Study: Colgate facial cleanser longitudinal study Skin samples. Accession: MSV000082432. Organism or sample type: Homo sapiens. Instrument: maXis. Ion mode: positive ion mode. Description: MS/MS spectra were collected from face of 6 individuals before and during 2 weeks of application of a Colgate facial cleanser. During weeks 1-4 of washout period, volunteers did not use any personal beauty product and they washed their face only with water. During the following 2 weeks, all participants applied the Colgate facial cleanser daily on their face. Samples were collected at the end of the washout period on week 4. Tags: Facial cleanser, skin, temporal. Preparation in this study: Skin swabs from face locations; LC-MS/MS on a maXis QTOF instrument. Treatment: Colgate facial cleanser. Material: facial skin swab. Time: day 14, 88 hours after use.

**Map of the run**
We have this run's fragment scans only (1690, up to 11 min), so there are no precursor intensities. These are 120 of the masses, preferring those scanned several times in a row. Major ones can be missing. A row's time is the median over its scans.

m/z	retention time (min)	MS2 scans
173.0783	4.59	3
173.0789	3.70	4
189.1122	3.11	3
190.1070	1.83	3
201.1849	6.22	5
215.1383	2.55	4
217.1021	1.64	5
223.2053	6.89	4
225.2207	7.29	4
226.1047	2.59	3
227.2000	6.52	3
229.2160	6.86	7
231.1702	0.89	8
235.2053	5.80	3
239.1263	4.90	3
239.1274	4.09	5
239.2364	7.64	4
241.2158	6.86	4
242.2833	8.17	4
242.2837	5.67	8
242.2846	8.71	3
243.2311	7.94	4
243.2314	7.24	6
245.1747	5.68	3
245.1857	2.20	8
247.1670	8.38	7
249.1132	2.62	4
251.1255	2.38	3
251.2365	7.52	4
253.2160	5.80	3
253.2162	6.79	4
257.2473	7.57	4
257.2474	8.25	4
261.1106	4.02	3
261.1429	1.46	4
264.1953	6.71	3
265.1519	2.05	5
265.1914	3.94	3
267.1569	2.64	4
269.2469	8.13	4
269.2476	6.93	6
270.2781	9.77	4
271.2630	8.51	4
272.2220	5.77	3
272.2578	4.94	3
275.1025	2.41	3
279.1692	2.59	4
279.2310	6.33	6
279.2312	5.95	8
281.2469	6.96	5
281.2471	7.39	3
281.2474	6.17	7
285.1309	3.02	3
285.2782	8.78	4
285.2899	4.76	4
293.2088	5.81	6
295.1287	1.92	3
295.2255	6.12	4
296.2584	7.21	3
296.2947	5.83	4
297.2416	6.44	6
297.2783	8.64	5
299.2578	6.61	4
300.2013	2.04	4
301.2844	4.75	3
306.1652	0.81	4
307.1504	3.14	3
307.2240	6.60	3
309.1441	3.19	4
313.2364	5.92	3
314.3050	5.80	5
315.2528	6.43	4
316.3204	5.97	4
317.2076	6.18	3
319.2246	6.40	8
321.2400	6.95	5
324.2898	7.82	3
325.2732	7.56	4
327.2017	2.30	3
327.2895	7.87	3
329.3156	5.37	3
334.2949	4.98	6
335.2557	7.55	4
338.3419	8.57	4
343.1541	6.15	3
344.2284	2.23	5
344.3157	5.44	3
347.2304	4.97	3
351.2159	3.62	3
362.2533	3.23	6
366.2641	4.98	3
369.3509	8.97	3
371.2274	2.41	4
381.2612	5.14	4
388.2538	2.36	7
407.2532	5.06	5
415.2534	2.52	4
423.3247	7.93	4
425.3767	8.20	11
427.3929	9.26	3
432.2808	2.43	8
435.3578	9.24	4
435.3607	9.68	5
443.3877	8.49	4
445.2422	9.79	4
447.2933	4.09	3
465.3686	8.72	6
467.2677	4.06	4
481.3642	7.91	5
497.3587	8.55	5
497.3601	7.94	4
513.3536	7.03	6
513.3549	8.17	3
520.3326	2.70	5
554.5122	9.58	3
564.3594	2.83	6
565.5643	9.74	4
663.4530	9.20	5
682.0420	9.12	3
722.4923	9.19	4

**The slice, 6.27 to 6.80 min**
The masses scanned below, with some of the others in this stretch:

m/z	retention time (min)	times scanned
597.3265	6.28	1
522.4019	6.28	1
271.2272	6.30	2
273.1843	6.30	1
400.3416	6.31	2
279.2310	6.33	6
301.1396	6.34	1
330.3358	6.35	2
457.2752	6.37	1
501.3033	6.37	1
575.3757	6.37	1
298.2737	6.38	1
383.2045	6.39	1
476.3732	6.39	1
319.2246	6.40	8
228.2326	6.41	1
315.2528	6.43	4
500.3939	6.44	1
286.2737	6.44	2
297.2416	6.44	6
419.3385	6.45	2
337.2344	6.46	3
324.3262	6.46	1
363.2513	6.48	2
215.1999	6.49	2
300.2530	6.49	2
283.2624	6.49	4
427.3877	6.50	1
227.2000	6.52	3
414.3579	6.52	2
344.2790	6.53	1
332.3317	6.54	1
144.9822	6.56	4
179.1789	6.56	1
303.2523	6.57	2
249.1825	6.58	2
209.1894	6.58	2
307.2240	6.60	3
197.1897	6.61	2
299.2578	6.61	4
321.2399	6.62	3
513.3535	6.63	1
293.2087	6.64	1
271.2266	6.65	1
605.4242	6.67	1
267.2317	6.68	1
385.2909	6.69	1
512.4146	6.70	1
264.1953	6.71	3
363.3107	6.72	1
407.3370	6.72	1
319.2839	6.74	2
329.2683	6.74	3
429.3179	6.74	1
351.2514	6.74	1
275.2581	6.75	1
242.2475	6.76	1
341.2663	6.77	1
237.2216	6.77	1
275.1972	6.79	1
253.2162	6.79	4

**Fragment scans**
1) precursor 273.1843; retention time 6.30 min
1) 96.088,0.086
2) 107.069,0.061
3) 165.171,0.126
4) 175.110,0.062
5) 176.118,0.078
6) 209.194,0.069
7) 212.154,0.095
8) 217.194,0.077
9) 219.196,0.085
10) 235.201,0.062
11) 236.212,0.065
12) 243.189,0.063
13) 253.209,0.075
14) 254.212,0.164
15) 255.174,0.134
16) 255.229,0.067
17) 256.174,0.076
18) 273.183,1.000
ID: Best ion formula, uncertain: C18H25O2+.

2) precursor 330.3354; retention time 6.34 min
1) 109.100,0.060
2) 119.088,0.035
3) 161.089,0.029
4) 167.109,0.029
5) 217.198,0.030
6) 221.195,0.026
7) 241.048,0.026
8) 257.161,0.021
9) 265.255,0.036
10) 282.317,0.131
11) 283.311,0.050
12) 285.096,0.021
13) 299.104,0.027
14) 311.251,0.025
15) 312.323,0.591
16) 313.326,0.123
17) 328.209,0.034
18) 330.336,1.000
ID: Ion formula C20H44NO2+; adduct and structure open.
Fragment ions:
- m/z 109.100 C8H13+
- m/z 282.317 C19H40N+ (CH4O2 lost)
- m/z 312.323 C20H42NO+ (H2O lost)
- m/z 330.336 C20H44NO2+ (precursor)

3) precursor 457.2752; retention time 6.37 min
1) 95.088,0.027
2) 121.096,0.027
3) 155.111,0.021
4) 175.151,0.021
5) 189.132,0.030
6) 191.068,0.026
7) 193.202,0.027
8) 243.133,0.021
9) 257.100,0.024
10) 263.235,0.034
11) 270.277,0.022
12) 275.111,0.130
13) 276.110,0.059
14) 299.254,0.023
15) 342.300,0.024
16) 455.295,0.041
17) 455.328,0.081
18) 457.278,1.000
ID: Likely CCCCCCCCCCCC(=O)OCC(O)C1OCC(OCCO)C1OCCO or a close isomer (C22H42O8, [M+Na]+).

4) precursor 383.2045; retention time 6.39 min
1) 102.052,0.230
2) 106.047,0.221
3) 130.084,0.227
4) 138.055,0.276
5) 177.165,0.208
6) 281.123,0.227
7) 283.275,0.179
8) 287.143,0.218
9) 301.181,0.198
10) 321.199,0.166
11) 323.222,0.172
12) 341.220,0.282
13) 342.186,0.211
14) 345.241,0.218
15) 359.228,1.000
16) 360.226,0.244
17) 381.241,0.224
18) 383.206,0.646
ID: Best ion formula, uncertain: C18H32NaO7+. This scan alone may not settle the call. Much of the strong signal is not assigned to this ion.

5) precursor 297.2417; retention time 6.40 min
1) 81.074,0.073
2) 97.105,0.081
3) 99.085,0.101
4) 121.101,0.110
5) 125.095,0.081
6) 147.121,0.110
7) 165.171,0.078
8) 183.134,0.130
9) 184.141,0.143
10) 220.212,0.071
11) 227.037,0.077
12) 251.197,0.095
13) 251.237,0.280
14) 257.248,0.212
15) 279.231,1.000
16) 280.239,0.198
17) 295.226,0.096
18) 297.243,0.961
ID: Ion formula C18H33O3+; adduct and structure open.
Fragment ions:
- m/z 121.101 C9H13+
- m/z 125.095 C8H13O+
- m/z 251.237 C17H31O+ (CH2O2 lost)
- m/z 279.231 C18H31O2+ (H2O lost)
- m/z 297.243 C18H33O3+ (precursor)

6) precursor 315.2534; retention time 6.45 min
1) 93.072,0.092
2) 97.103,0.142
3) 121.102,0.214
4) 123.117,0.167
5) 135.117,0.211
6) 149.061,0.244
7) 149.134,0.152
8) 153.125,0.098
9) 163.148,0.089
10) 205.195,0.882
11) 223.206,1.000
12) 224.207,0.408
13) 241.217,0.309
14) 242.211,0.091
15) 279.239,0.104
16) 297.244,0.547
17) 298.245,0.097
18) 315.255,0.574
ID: Likely formula C18H34O4 ([M+H]+, ion C18H35O4+).
Fragment ions:
- m/z 121.102 C9H13+
- m/z 123.117 C9H15+
- m/z 135.117 C10H15+
- m/z 163.148 C12H19+
- m/z 205.195 C15H25+
- m/z 223.206 C15H27O+ (C3H8O3 lost)
- m/z 241.217 C15H29O2+ (C3H6O2 lost)
- m/z 297.244 C18H33O3+ (H2O lost)
- m/z 315.255 C18H35O4+ (precursor)

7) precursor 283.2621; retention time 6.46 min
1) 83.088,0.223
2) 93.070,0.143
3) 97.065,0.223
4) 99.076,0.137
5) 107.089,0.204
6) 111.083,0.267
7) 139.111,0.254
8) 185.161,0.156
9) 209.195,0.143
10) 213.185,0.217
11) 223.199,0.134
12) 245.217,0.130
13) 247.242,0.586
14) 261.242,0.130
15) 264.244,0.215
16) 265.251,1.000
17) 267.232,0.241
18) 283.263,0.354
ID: Ion formula C18H35O2+; adduct and structure open.
Fragment ions:
- m/z 93.070 C7H9+
- m/z 97.065 C6H9O+
- m/z 139.111 C9H15O+
- m/z 213.185 C13H25O2+ (C5H10 lost)
- m/z 247.242 C18H31+ (2 H2O lost)
- m/z 265.251 C18H33O+ (H2O lost)
- m/z 267.232 C17H31O2+ (CH4 lost)
- m/z 283.263 C18H35O2+ (precursor)
Structure candidates for C18H34O2 [M+H]+, most likely first:
- 5-tetradecyloxolan-2-one, CCCCCCCCCCCCCCC1CCC(=O)O1 (0.32)
- none of these (0.68)

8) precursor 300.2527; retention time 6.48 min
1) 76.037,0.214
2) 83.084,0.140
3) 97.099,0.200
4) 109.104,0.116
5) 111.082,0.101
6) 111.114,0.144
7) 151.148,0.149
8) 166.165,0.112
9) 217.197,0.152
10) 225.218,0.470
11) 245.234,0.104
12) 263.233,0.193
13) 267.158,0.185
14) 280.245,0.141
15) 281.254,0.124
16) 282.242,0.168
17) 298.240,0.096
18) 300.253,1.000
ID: Likely formula C17H33NO3 ([M+H]+, ion C17H34NO3+). Much of the strong signal is not assigned to this ion.

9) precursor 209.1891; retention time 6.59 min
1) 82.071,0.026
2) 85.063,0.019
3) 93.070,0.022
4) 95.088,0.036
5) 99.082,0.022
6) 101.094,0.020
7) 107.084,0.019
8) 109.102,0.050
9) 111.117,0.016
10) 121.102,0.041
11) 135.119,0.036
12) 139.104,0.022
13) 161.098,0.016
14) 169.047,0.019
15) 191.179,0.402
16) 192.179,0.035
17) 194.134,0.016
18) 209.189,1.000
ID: Ion formula C14H25O+; adduct and structure open. This scan alone may not settle the call.
Fragment ions:
- m/z 93.070 C7H9+
- m/z 109.102 C8H13+
- m/z 121.102 C9H13+ (C5H12O lost)
- m/z 191.179 C14H23+ (H2O lost)
- m/z 209.189 C14H25O+ (precursor)

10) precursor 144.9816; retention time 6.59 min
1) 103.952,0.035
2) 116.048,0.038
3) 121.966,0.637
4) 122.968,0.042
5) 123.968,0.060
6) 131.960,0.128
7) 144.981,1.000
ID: Likely inorganic or metal-containing ion.

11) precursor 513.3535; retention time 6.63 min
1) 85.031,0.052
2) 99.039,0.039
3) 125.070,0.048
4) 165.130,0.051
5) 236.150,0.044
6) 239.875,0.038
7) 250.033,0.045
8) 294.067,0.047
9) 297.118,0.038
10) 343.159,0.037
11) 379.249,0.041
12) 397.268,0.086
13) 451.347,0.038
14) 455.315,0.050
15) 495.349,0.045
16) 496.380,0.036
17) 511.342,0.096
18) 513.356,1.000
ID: Best ion formula, uncertain: C30H50NaO5+.

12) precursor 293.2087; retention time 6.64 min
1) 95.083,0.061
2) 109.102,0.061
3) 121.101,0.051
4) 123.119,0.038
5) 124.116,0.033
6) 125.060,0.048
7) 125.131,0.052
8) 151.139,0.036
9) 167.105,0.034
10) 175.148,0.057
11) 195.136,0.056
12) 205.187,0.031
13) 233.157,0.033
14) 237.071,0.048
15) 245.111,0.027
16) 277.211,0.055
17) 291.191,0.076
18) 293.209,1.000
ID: Ion formula C16H30NaO3+; adduct and structure open. Another ion of the same compound would help confirm this.

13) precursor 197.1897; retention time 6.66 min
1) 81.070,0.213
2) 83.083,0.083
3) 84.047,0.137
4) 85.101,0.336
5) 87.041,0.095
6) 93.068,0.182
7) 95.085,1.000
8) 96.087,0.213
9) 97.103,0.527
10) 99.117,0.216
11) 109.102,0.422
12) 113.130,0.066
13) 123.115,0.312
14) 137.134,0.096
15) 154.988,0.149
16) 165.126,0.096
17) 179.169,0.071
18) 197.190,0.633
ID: Ion formula C13H25O+; adduct and structure open. This scan alone may not settle the call.

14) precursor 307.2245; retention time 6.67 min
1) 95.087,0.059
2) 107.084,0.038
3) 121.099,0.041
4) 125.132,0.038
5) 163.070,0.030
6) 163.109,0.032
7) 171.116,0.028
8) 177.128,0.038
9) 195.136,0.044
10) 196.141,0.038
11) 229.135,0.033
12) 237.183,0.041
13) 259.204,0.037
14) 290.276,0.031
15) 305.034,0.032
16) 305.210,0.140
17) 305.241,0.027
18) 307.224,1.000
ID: Best ion formula, uncertain: C19H31O3+. This scan alone may not settle the call.

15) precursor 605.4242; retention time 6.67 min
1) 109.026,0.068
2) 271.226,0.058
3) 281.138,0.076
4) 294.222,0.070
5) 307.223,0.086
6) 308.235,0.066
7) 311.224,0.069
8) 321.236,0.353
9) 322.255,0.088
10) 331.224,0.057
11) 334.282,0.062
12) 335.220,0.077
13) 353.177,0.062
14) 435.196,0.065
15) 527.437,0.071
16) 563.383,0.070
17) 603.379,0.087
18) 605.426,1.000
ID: Best ion formula, uncertain: C30H62NaO10+. Another ion of the same compound would help confirm this.

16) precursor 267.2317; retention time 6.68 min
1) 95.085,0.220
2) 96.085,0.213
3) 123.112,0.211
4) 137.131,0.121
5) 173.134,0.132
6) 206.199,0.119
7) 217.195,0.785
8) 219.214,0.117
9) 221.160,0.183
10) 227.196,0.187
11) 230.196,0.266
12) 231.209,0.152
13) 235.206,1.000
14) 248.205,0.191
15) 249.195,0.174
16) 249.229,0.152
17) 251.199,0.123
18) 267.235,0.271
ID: Tentatively the lipid FA 16:2 methyl ester (C17H30O2, [M+H]+).

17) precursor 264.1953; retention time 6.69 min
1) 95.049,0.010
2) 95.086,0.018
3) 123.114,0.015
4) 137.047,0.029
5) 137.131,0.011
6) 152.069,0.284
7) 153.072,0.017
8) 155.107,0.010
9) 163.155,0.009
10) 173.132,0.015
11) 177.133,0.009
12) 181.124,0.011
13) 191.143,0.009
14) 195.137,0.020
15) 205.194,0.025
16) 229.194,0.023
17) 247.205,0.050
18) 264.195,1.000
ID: Likely formula C16H25NO2 ([M+H]+, ion C16H26NO2+).
Fragment ions:
- m/z 95.086 C7H11+
- m/z 137.131 C10H17+
- m/z 152.069 C8H10NO2+
- m/z 173.132 C13H17+ (C3H9NO2 lost)
- m/z 195.137 C12H19O2+ (C4H7N lost)
- m/z 205.194 C15H25+ (CHNO2 lost)
- m/z 264.195 C16H26NO2+ (precursor)
Structure candidates for C16H25NO2 [M+H]+, most likely first:
- 2-ethylhexyl 4-(methylamino)benzoate, CCCCC(CC)COC(=O)c1ccc(NC)cc1 (0.12)
- octyl 4-(methylamino)benzoate, CCCCCCCCOC(=O)c1ccc(NC)cc1 (in silico) (0.03)
- none of these (0.85)

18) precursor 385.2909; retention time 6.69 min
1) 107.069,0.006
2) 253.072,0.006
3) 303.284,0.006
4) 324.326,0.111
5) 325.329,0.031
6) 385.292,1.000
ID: Ion formula C20H42NaO5+; adduct and structure open. Another ion of the same compound would help confirm this.

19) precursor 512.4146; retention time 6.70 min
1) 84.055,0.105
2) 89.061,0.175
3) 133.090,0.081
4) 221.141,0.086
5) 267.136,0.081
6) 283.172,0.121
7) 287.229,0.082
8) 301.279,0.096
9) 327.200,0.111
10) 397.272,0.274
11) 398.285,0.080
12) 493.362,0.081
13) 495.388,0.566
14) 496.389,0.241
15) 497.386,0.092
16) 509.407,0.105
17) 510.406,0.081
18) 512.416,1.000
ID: Ion formula C26H58NO8+; adduct and structure open. This scan alone may not settle the call.

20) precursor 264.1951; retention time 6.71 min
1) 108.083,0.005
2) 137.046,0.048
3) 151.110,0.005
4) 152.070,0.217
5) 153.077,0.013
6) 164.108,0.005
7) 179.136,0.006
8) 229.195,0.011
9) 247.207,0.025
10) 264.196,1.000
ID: Likely formula C16H25NO2 ([M+H]+, ion C16H26NO2+).
Fragment ions:
- m/z 152.070 C8H10NO2+
- m/z 264.196 C16H26NO2+ (precursor)

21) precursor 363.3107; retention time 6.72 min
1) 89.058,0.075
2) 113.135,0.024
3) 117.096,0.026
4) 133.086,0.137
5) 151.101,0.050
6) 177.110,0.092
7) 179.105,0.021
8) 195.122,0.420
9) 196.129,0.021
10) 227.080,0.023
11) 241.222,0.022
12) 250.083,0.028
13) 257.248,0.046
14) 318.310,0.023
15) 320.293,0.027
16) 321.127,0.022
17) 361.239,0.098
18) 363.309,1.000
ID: Tentatively 3,6,9,12-Tetraoxatetracosan-1-ol, CCCCCCCCCCCCOCCOCCOCCOCCO or a related isomer (C20H42O5, [M+H]+). This scan alone may not settle the call.
Fragment ions:
- m/z 195.122 C8H19O5+
- m/z 257.248 C16H33O2+
- m/z 363.309 C20H43O5+ (precursor)
Structure candidates for C20H42O5 [M+H]+, most likely first:
- 3,6,9,12-Tetraoxatetracosan-1-ol, CCCCCCCCCCCCOCCOCCOCCOCCO (0.36)
- 2-[2-[2-[2-(3-methylundecoxy)ethoxy]ethoxy]ethoxy]ethanol, CCCCCCCCC(C)CCOCCOCCOCCOCCO (0.04)
- 2-[2-[2-[2-(2-methylundecoxy)ethoxy]ethoxy]ethoxy]ethanol, CCCCCCCCCC(C)COCCOCCOCCOCCO (0.03)
- none of these (0.57)

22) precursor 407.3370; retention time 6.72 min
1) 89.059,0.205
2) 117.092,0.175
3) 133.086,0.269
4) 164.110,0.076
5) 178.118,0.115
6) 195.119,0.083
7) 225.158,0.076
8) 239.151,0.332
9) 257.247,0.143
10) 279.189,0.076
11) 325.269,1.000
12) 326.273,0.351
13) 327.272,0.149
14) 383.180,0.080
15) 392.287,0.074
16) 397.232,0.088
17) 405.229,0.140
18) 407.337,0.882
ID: Best ion formula, uncertain: C22H47O6+.

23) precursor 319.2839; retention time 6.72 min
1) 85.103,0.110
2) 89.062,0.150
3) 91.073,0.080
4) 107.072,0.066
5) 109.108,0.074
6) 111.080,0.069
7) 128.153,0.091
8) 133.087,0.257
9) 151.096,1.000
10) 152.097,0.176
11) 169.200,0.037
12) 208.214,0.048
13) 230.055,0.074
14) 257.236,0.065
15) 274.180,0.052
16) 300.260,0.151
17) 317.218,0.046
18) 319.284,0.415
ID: Likely formula C18H38O4 ([M+H]+, ion C18H39O4+). This scan alone may not settle the call.
Fragment ions:
- m/z 111.080 C7H11O+
- m/z 151.096 C6H15O4+
- m/z 319.284 C18H39O4+ (precursor)

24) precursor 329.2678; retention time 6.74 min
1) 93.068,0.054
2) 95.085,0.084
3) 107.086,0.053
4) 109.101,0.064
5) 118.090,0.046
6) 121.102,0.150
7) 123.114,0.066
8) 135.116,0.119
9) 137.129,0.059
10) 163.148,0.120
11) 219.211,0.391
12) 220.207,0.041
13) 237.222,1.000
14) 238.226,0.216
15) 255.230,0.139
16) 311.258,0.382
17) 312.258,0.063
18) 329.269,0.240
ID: Probably MG 16:1, C19H36O4, as [M+H]+.
Fragment ions:
- m/z 95.085 C7H11+
- m/z 107.086 C8H11+
- m/z 109.101 C8H13+
- m/z 121.102 C9H13+
- m/z 135.116 C10H15+
- m/z 163.148 C12H19+
- m/z 219.211 C16H27+
- m/z 237.222 C16H29O+ (C3H8O3 lost)
- m/z 255.230 C16H31O2+ (C3H6O2 lost)
- m/z 311.258 C19H35O3+ (H2O lost)
- m/z 329.269 C19H37O4+ (precursor)

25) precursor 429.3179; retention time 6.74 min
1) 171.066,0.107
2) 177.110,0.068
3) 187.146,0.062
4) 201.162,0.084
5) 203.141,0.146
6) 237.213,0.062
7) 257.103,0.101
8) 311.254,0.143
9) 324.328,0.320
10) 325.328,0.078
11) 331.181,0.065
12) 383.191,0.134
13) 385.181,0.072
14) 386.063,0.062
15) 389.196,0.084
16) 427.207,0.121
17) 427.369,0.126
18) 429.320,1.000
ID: Ion formula C22H46NaO6+; adduct and structure open. Another ion of the same compound would help confirm this.

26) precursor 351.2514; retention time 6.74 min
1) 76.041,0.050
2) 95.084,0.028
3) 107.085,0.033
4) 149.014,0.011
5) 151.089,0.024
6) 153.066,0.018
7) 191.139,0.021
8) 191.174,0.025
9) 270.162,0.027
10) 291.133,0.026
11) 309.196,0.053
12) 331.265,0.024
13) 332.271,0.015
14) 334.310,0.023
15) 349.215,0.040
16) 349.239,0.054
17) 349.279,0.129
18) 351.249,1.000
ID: Comes out with scan 24, and together they fit one molecule, C19H36O4, as [M+H]+ there and [M+Na]+ here. That would make the ion C19H36NaO4+.

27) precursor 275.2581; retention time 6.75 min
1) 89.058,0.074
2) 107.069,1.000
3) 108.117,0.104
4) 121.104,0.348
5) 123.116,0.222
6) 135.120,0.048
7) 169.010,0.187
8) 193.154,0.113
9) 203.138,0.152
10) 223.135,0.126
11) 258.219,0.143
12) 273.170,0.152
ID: Likely formula C16H34O3 ([M+H]+, ion C16H35O3+).

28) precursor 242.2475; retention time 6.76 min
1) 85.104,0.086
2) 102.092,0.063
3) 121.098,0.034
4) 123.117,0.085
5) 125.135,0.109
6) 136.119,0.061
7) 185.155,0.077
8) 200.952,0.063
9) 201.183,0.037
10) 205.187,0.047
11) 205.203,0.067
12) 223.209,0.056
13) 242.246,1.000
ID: Best ion formula, uncertain: C15H32NO+. This scan alone may not settle the call.

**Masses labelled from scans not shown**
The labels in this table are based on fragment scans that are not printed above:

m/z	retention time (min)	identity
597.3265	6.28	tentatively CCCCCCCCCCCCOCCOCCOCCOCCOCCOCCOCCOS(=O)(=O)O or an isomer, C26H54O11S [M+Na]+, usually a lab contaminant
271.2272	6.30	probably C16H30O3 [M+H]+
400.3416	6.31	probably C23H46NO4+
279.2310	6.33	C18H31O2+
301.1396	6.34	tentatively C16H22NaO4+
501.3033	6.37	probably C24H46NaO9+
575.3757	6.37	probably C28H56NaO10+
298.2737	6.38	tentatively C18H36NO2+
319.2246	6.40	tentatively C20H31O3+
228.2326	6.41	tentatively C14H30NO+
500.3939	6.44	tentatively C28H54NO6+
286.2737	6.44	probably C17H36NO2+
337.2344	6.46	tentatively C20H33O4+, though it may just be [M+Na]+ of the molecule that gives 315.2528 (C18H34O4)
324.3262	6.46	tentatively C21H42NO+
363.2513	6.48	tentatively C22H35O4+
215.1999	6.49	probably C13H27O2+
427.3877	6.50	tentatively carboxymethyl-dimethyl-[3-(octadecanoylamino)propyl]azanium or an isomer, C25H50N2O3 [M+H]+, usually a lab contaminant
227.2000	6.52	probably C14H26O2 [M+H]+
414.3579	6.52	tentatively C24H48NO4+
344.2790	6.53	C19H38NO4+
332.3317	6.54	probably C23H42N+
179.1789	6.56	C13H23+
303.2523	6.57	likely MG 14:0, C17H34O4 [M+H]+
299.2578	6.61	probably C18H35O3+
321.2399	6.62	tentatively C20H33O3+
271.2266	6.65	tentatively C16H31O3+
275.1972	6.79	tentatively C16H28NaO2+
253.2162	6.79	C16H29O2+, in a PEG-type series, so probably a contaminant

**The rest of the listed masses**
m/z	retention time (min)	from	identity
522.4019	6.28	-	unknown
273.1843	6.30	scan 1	tentatively C18H25O2+
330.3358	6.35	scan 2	C20H44NO2+
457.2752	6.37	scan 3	likely CCCCCCCCCCCC(=O)OCC(O)C1OCC(OCCO)C1OCCO or an isomer, C22H42O8 [M+Na]+, usually a lab contaminant
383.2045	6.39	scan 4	tentatively C18H32NaO7+ (the spectrum may be mixed)
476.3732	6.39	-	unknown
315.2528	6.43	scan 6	probably C18H34O4 [M+H]+
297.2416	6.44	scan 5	C18H33O3+, in a PEG-type series, so probably a contaminant
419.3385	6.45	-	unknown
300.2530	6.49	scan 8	probably C17H33NO3 [M+H]+ (the spectrum may be mixed)
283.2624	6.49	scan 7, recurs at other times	C18H35O2+ (perhaps background, or a peak's tail)
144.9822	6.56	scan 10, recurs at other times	probably an inorganic or metal-containing ion (perhaps background, or a peak's tail)
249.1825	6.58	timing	probably [M+Na]+ of the molecule that gives 227.2000 (C14H26O2)
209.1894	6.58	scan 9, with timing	probably [M+H-H2O]+ of the molecule that gives 227.2000 (C14H26O2)
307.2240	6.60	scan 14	tentatively C19H31O3+
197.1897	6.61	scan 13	probably C13H25O+
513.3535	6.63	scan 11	tentatively C30H50NaO5+
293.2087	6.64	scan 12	probably C16H30NaO3+
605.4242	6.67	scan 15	tentatively C30H62NaO10+
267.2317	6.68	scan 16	tentatively FA 16:2 methyl ester, C17H30O2 [M+H]+
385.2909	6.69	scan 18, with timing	probably [M+Na]+ of the molecule that gives 363.3107 (tentatively 3,6,9,12-Tetraoxatetracosan-1-ol or an isomer), usually a lab contaminant
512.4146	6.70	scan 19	probably C26H58NO8+
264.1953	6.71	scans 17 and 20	probably C16H25NO2 [M+H]+
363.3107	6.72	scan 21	tentatively 3,6,9,12-Tetraoxatetracosan-1-ol or an isomer, C20H42O5 [M+H]+, usually a lab contaminant
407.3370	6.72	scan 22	tentatively C22H47O6+
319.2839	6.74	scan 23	probably C18H38O4 [M+H]+
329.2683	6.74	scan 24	likely MG 16:1, C19H36O4 [M+H]+
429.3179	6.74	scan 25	probably C22H46NaO6+, in a PEG-type series, so probably a contaminant
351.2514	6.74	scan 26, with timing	probably [M+Na]+ of the molecule that gives 329.2683 (likely MG 16:1)
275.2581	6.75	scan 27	probably C16H34O3 [M+H]+
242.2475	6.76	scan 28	tentatively C15H32NO+
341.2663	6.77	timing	probably [M+Na]+ of the molecule that gives 319.2839 (C18H38O4)
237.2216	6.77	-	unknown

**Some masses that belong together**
- At 6.52 min, 3 masses probably come from one molecule, C14H26O2: 227.2000 [M+H]+, 249.1825 [M+Na]+ and 209.1894 [M+H-H2O]+.
- At 6.72 min, 2 masses probably come from one molecule, tentatively 3,6,9,12-Tetraoxatetracosan-1-ol or an isomer (C20H42O5), usually a lab contaminant: 363.3107 [M+H]+ and 385.2909 [M+Na]+.
- At 6.74 min, 2 masses probably come from one molecule, C18H38O4: 319.2839 [M+H]+ and 341.2663 [M+Na]+.
- At 6.74 min, 2 masses probably come from one molecule, likely MG 16:1 (C19H36O4): 329.2683 [M+H]+ and 351.2514 [M+Na]+.